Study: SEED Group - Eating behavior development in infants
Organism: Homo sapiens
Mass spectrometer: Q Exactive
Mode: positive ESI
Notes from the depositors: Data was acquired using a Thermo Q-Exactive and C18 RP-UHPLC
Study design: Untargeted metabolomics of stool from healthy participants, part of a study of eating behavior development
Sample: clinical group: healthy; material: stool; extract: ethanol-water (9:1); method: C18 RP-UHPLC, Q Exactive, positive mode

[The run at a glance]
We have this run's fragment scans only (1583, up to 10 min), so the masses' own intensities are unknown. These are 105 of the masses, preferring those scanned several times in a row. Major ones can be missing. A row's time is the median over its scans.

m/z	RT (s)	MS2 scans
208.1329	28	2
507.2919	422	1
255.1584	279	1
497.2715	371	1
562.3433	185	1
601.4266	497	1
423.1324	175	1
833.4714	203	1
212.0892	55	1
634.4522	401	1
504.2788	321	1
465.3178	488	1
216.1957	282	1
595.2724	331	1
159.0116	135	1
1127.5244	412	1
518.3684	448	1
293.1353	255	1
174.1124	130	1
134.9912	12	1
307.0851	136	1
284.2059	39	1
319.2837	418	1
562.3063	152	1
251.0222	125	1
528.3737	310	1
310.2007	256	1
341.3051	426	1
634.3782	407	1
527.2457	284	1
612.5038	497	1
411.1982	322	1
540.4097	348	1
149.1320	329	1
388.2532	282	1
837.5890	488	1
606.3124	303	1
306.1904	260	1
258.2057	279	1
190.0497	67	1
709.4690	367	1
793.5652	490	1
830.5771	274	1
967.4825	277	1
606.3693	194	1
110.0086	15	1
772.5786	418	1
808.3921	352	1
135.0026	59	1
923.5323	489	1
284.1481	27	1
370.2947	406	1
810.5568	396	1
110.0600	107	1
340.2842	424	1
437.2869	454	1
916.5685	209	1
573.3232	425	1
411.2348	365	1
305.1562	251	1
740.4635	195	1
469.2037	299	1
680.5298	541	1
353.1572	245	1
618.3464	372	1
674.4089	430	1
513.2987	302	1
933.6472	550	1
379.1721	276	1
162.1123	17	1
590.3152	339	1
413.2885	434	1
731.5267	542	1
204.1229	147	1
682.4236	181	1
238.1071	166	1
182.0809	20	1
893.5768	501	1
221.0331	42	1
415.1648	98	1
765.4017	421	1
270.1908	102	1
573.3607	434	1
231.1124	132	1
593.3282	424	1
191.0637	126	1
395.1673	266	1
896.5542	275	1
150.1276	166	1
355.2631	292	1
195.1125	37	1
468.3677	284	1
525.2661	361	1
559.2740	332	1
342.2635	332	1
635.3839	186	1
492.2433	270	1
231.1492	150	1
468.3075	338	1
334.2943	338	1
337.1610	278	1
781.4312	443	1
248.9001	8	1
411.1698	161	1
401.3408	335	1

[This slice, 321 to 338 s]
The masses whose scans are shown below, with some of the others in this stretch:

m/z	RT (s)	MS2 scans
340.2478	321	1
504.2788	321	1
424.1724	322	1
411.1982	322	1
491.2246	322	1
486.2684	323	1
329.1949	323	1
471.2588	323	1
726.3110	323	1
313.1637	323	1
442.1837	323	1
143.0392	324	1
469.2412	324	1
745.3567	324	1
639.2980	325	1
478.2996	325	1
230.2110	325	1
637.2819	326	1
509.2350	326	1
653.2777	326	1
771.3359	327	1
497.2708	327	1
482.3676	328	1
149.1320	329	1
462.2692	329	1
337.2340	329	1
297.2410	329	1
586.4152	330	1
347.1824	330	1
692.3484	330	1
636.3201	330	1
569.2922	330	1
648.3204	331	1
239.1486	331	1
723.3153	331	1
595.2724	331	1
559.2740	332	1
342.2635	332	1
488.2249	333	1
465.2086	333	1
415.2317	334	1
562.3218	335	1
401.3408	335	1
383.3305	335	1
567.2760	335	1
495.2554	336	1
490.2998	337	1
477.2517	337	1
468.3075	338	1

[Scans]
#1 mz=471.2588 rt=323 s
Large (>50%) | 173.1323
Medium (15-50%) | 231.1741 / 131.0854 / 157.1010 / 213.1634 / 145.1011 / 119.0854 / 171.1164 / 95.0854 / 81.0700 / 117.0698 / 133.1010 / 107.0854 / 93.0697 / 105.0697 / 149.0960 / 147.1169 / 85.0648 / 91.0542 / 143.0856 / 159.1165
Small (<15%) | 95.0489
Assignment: Best ion formula, uncertain: C24H39O9+.
Fragment ions:
81.0700: C6H9+
85.0648: C5H9O+
91.0542: C7H7+
93.0697: C7H9+
95.0489: C6H7O+
95.0854: C7H11+
105.0697: C8H9+
107.0854: C8H11+
117.0698: C9H9+
119.0854: C9H11+
131.0854: C10H11+
143.0856: C11H11+
145.1011: C11H13+
147.1169: C11H15+
149.0960: C10H13O+
157.1010: C12H13+
159.1165: C12H15+
171.1164: C13H15+
173.1323: C13H17+
213.1634: C16H21+
231.1741: C16H23O+

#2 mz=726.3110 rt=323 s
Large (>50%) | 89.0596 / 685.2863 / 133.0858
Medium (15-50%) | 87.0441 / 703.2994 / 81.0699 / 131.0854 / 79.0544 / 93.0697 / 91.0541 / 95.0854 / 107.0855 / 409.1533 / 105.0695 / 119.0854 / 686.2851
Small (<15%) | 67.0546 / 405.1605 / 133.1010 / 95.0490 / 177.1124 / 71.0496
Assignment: By mass alone: 131.0854 C10H11+, 119.0854 C9H11+, 107.0855 C8H11+, 105.0695 C8H9+, 95.0854 C7H11+, 95.0490 C6H7O+, 93.0697 C7H9+, 91.0541 C7H7+, 89.0596 C4H9O2+, 87.0441 C4H7O2+, 81.0699 C6H9+, 79.0544 C6H7+, 71.0496 C4H7O+, 67.0546 C5H7+. Ranked ion formulas (unconfirmed): C38H48NO13+ 0.35. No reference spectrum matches.

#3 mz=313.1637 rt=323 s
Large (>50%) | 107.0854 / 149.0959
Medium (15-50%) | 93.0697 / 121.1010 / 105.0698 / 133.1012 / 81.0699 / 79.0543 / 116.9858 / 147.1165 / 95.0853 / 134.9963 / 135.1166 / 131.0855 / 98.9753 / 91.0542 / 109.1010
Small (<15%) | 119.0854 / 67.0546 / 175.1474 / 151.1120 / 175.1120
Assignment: C16H25O6+; most likely C16H24O6 as [M+H]+. No structure assigned.
Fragment ions:
67.0546: C5H7+
79.0543: C6H7+
81.0699: C6H9+
91.0542: C7H7+
93.0697: C7H9+
95.0853: C7H11+
105.0698: C8H9+
107.0854: C8H11+
109.1010: C8H13+
119.0854: C9H11+
121.1010: C9H13+
131.0855: C10H11+
135.1166: C10H15+
147.1165: C11H15+
149.0959: C10H13O+
151.1120: C10H15O+
175.1120: C12H15O+
175.1474: C13H19+

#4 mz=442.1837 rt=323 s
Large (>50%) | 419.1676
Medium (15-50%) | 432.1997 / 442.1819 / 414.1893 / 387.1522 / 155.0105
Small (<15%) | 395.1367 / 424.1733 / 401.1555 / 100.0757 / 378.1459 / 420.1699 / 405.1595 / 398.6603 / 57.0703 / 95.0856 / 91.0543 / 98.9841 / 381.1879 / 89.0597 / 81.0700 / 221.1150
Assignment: Precursor loses H2O to 424.1733, CO to 414.1893. By mass alone: 100.0757 C5H10NO+, 95.0856 C7H11+, 91.0543 C7H7+, 89.0597 C4H9O2+, 81.0700 C6H9+, 57.0703 C4H9+. Formula: undetermined. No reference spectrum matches.

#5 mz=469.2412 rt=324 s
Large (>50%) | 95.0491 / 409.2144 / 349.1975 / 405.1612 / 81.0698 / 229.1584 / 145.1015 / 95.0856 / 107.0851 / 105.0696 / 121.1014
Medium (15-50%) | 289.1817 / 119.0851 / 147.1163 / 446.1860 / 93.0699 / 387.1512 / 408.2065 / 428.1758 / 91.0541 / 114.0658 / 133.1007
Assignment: Best ion formula, uncertain: C24H37O9+. This ion alone may not settle the call.
Fragment ions:
81.0698: C6H9+
91.0541: C7H7+
93.0699: C7H9+
95.0491: C6H7O+
95.0856: C7H11+
105.0696: C8H9+
107.0851: C8H11+
119.0851: C9H11+
121.1014: C9H13+
145.1015: C11H13+
147.1163: C11H15+
229.1584: C16H21O+

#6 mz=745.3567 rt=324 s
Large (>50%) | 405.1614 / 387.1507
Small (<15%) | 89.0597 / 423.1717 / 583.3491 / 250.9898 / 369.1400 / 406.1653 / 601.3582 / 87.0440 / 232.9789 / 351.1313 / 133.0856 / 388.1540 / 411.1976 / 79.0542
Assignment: By mass alone: 89.0597 C4H9O2+, 87.0440 C4H7O2+. Formula: undetermined. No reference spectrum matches.

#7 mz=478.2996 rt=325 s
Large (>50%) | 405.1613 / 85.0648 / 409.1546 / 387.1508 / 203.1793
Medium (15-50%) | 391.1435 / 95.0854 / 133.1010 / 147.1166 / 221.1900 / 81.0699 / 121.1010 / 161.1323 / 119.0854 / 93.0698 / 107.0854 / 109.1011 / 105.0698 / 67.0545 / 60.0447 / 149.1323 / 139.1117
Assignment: Best ion formula, uncertain: C23H44NO9+. A better scan would help confirm this.
Fragment ions:
67.0545: C5H7+
81.0699: C6H9+
85.0648: C5H9O+
93.0698: C7H9+
95.0854: C7H11+
105.0698: C8H9+
107.0854: C8H11+
109.1011: C8H13+
119.0854: C9H11+
121.1010: C9H13+
139.1117: C9H15O+
147.1166: C11H15+
149.1323: C11H17+
161.1323: C12H17+
203.1793: C15H23+
221.1900: C15H25O+

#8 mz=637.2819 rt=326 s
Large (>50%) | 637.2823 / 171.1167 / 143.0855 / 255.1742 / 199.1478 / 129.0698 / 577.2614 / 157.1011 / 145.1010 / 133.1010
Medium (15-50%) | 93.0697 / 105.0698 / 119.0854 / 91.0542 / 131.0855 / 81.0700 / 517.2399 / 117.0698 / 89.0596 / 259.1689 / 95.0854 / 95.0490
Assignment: Best ion formula, uncertain: C30H46NaO13+.
Fragment ions:
81.0700: C6H9+
89.0596: C4H9O2+
91.0542: C7H7+
93.0697: C7H9+
95.0490: C6H7O+
95.0854: C7H11+
105.0698: C8H9+
117.0698: C9H9+
119.0854: C9H11+
129.0698: C10H9+
131.0855: C10H11+
143.0855: C11H11+
145.1010: C11H13+
157.1011: C12H13+
171.1167: C13H15+
199.1478: C15H19+
255.1742: C18H23O+
259.1689: C17H23O2+
517.2399: C26H38NaO9+
577.2614: C28H42NaO11+ (C2H4O2 lost)
637.2823: precursor

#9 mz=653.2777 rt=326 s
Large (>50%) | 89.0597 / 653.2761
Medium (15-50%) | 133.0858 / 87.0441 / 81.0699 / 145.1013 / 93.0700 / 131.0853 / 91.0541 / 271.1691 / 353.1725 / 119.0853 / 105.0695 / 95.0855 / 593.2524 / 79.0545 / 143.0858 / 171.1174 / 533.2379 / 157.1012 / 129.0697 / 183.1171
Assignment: By mass alone: 171.1174 C13H15+, 157.1012 C12H13+, 145.1013 C11H13+, 143.0858 C11H11+, 131.0853 C10H11+, 129.0697 C10H9+, 119.0853 C9H11+, 105.0695 C8H9+, 95.0855 C7H11+, 93.0700 C7H9+, 91.0541 C7H7+, 89.0597 C4H9O2+, 87.0441 C4H7O2+, 81.0699 C6H9+, 79.0545 C6H7+. Formula: undetermined. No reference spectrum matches.

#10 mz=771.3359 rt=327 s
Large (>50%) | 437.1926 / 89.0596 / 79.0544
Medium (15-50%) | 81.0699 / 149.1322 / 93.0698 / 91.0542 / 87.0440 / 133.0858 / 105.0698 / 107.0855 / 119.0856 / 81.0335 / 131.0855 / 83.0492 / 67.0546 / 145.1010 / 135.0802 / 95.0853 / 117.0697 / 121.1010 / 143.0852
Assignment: By mass alone: 149.1322 C11H17+, 145.1010 C11H13+, 143.0852 C11H11+, 135.0802 C9H11O+, 131.0855 C10H11+, 121.1010 C9H13+, 119.0856 C9H11+, 117.0697 C9H9+, 107.0855 C8H11+, 105.0698 C8H9+, 95.0853 C7H11+, 93.0698 C7H9+, 91.0542 C7H7+, 89.0596 C4H9O2+, 87.0440 C4H7O2+, 83.0492 C5H7O+, 81.0699 C6H9+, 81.0335 C5H5O+, 79.0544 C6H7+, 67.0546 C5H7+. Formula: undetermined. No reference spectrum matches.

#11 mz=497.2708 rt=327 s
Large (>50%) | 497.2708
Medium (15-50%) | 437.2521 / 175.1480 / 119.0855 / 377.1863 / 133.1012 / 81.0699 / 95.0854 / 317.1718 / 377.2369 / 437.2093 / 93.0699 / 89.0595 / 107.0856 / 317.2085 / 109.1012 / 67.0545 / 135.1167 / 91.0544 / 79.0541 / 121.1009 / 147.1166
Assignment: Precursor loses C6H12O6 to 317.2085. By mass alone: 147.1166 C11H15+, 135.1167 C10H15+, 121.1009 C9H13+, 119.0855 C9H11+, 109.1012 C8H13+, 107.0856 C8H11+, 95.0854 C7H11+, 93.0699 C7H9+, 91.0544 C7H7+, 89.0595 C4H9O2+, 81.0699 C6H9+, 79.0541 C6H7+, 67.0545 C5H7+. Formula: undetermined. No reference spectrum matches.

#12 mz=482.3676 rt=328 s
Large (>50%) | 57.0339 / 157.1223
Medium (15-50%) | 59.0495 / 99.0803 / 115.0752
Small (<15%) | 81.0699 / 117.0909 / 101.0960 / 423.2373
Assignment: C24H52NO8+; most likely C24H48O8 as [M+NH4]+. No structure assigned.
Candidates for C24H48O8 [M+NH4]+, with the chance of each:
C=CCOCC(C)OCC(C)OCC(C)OCC(C)OCC(C)OCC(C)OCC(C)O (in silico) (10%)
1,5,9,13,17,21,25,29-octaoxacyclodotriacontane, C1COCCCOCCCOCCCOCCCOCCCOCCCOCCCOC1 (8%)
not listed (82%)
Fragment ions:
57.0339: C3H5O+
59.0495: C3H7O+
81.0699: C6H9+
99.0803: C6H11O+
101.0960: C6H13O+
115.0752: C6H11O2+
117.0909: C6H13O2+
157.1223: C9H17O2+

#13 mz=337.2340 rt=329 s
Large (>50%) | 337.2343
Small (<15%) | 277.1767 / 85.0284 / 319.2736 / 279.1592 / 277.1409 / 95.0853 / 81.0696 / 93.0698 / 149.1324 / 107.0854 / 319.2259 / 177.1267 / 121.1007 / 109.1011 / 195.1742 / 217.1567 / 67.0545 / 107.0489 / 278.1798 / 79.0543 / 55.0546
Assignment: C18H34NaO4+; most likely C18H34O4 as [M+Na]+. No structure assigned.
Fragment ions:
55.0546: C4H7+
67.0545: C5H7+
79.0543: C6H7+
81.0696: C6H9+
85.0284: C4H5O2+
93.0698: C7H9+
95.0853: C7H11+
107.0489: C7H7O+
107.0854: C8H11+
109.1011: C8H13+
121.1007: C9H13+
149.1324: C11H17+
177.1267: C12H17O+
195.1742: C13H23O+
217.1567: C13H22NaO+
277.1767: C15H26NaO3+ (C3H8O lost)
337.2343: precursor

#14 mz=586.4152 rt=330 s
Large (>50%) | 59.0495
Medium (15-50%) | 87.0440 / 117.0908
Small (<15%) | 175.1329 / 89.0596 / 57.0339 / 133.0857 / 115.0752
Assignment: C28H60NO11+; most likely C28H56O11 as [M+NH4]+. No structure assigned.
Fragment ions:
57.0339: C3H5O+
59.0495: C3H7O+
87.0440: C4H7O2+
89.0596: C4H9O2+
115.0752: C6H11O2+
117.0908: C6H13O2+
175.1329: C9H19O3+

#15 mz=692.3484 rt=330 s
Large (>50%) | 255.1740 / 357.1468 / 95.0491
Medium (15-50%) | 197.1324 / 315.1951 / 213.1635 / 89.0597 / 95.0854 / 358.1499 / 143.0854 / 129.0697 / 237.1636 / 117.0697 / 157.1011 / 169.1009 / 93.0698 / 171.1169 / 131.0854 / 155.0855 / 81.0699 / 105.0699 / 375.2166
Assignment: Ranked ion formulas (unconfirmed): C32H54NO15+ 0.69. The first would be C32H50O15 as [M+NH4]+. If C32H54NO15+: assigned product ions: 375.2166 C22H31O5+, 357.1468 C24H21O3+, 315.1951 C20H27O3+, 255.1740 C18H23O+, 237.1636 C18H21+, 213.1635 C16H21+, 197.1324 C15H17+, 171.1169 C13H15+, 169.1009 C13H13+, 157.1011 C12H13+, 155.0855 C12H11+, 143.0854 C11H11+, 131.0854 C10H11+, 129.0697 C10H9+, 117.0697 C9H9+, 105.0699 C8H9+, 95.0854 C7H11+, 95.0491 C6H7O+, 93.0698 C7H9+, 89.0597 C4H9O2+, 81.0699 C6H9+. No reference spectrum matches.

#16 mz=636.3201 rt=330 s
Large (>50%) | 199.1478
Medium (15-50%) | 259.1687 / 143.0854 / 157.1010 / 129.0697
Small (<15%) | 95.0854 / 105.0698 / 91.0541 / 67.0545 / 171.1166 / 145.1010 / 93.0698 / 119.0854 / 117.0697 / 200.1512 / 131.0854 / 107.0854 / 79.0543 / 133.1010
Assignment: By mass alone: 171.1166 C13H15+, 157.1010 C12H13+, 145.1010 C11H13+, 143.0854 C11H11+, 131.0854 C10H11+, 129.0697 C10H9+, 119.0854 C9H11+, 117.0697 C9H9+, 107.0854 C8H11+, 105.0698 C8H9+, 95.0854 C7H11+, 93.0698 C7H9+, 91.0541 C7H7+, 79.0543 C6H7+, 67.0545 C5H7+. Formula: undetermined. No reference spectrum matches.

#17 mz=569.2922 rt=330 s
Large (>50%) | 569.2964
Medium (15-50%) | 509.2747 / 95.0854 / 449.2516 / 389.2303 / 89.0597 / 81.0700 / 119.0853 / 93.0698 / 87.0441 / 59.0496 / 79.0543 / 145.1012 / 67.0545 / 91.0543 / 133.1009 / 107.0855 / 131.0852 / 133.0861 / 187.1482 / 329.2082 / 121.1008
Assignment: Precursor loses C6H12O6 to 389.2303. By mass alone: 145.1012 C11H13+, 131.0852 C10H11+, 121.1008 C9H13+, 119.0853 C9H11+, 107.0855 C8H11+, 95.0854 C7H11+, 93.0698 C7H9+, 91.0543 C7H7+, 89.0597 C4H9O2+, 87.0441 C4H7O2+, 81.0700 C6H9+, 79.0543 C6H7+, 67.0545 C5H7+, 59.0496 C3H7O+. Formula: undetermined. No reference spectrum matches.

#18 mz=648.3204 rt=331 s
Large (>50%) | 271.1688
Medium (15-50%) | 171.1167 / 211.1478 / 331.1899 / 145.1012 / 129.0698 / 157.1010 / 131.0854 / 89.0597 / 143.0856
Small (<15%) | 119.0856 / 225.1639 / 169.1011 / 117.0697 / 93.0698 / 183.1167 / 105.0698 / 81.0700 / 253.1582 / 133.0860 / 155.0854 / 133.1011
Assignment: Best ion formula, uncertain: C30H50NO14+.
Fragment ions:
81.0700: C6H9+
89.0597: C4H9O2+
93.0698: C7H9+
105.0698: C8H9+
117.0697: C9H9+
119.0856: C9H11+
129.0698: C10H9+
131.0854: C10H11+
143.0856: C11H11+
145.1012: C11H13+
155.0854: C12H11+
157.1010: C12H13+
169.1011: C13H13+
171.1167: C13H15+
183.1167: C14H15+
211.1478: C16H19+
225.1639: C17H21+
253.1582: C18H21O+
271.1688: C18H23O2+
331.1899: C20H27O4+

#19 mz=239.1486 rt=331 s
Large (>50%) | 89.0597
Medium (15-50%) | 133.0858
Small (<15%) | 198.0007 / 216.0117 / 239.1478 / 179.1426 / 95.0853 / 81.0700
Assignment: [M+H]+ of C10H22O6; probably pentaethylene glycol, OCCOCCOCCOCCOCCO or a near isomer.
Candidates for C10H22O6 [M+H]+, with the chance of each:
pentaethylene glycol, OCCOCCOCCOCCOCCO (46%)
not listed (54%)
Fragment ions:
81.0700: C6H9+
89.0597: C4H9O2+
95.0853: C7H11+
239.1478: precursor

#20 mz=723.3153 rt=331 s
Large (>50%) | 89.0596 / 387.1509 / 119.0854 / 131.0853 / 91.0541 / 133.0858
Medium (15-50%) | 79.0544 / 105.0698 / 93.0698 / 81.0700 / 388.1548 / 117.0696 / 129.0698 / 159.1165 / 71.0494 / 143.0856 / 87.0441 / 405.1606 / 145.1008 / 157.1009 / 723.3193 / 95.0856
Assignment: By mass alone: 159.1165 C12H15+, 157.1009 C12H13+, 145.1008 C11H13+, 143.0856 C11H11+, 131.0853 C10H11+, 129.0698 C10H9+, 119.0854 C9H11+, 117.0696 C9H9+, 105.0698 C8H9+, 95.0856 C7H11+, 93.0698 C7H9+, 91.0541 C7H7+, 89.0596 C4H9O2+, 87.0441 C4H7O2+, 81.0700 C6H9+, 79.0544 C6H7+, 71.0494 C4H7O+. Ranked ion formulas (unconfirmed): C35H51N2O12S+ 0.21. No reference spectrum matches.

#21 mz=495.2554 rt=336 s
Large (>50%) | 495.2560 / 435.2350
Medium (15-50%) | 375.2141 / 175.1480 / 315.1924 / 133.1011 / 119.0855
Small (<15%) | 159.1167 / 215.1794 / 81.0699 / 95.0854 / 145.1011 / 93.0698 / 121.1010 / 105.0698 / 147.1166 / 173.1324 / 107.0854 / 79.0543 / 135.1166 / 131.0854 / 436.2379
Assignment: C24H40NaO9+; most likely C24H40O9 as [M+Na]+. No structure assigned.
Fragment ions:
79.0543: C6H7+
81.0699: C6H9+
93.0698: C7H9+
95.0854: C7H11+
105.0698: C8H9+
107.0854: C8H11+
119.0855: C9H11+
121.1010: C9H13+
131.0854: C10H11+
135.1166: C10H15+
145.1011: C11H13+
147.1166: C11H15+
159.1167: C12H15+
173.1324: C13H17+
175.1480: C13H19+
215.1794: C16H23+
315.1924: C18H28NaO3+
375.2141: C20H32NaO5+
435.2350: C22H36NaO7+ (C2H4O2 lost)
495.2560: precursor

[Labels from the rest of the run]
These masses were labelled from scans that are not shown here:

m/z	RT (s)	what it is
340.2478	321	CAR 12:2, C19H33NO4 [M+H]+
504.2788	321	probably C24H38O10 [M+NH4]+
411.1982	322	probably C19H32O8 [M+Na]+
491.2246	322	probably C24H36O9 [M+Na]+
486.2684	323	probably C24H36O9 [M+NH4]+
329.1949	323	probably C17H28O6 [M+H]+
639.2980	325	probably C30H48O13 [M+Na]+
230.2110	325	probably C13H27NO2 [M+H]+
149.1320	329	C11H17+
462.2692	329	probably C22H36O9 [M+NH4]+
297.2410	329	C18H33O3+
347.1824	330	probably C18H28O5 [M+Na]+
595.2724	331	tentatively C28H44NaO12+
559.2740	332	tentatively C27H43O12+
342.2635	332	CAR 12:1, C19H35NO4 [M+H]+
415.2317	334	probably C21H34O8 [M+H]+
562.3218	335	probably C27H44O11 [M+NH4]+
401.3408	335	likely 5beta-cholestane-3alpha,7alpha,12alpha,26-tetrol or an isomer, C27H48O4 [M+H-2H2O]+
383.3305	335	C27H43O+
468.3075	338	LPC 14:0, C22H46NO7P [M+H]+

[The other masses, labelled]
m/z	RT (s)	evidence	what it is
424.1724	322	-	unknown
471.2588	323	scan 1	tentatively C24H39O9+
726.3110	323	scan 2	unknown
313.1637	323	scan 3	probably C16H24O6 [M+H]+
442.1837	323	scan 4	unknown
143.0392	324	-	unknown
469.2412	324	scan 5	tentatively C24H37O9+
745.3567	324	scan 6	unknown
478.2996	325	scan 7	tentatively C23H44NO9+
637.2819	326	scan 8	tentatively C30H46NaO13+
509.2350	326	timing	probably [M+Na]+ of the molecule that gives 504.2788 (C24H38O10)
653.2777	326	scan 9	unknown
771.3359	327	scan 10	unknown
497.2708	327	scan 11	unknown
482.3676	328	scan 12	probably C24H48O8 [M+NH4]+
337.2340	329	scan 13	probably C18H34O4 [M+Na]+
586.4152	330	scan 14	probably C28H56O11 [M+NH4]+
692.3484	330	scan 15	unknown
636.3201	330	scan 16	unknown
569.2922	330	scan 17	unknown
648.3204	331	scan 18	tentatively C30H50NO14+
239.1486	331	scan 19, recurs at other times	likely pentaethylene glycol or an isomer, C10H22O6 [M+H]+, usually a lab contaminant (perhaps background, or a peak's tail)
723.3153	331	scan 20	unknown
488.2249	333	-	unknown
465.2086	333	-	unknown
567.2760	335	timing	probably [M+Na]+ of the molecule that gives 562.3218 (C27H44O11)
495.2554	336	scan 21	probably C24H40O9 [M+Na]+
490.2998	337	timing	probably [M+NH4]+ of the molecule that gives 495.2554 (C24H40O9)
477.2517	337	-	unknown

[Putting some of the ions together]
- At 321 s, 2 masses probably come from one molecule, C24H38O10: 504.2788 [M+NH4]+ and 509.2350 [M+Na]+.
- At 335 s, 2 masses probably come from one molecule, C27H44O11: 562.3218 [M+NH4]+ and 567.2760 [M+Na]+.
- At 336 s, 2 masses probably come from one molecule, C24H40O9: 495.2554 [M+Na]+ and 490.2998 [M+NH4]+.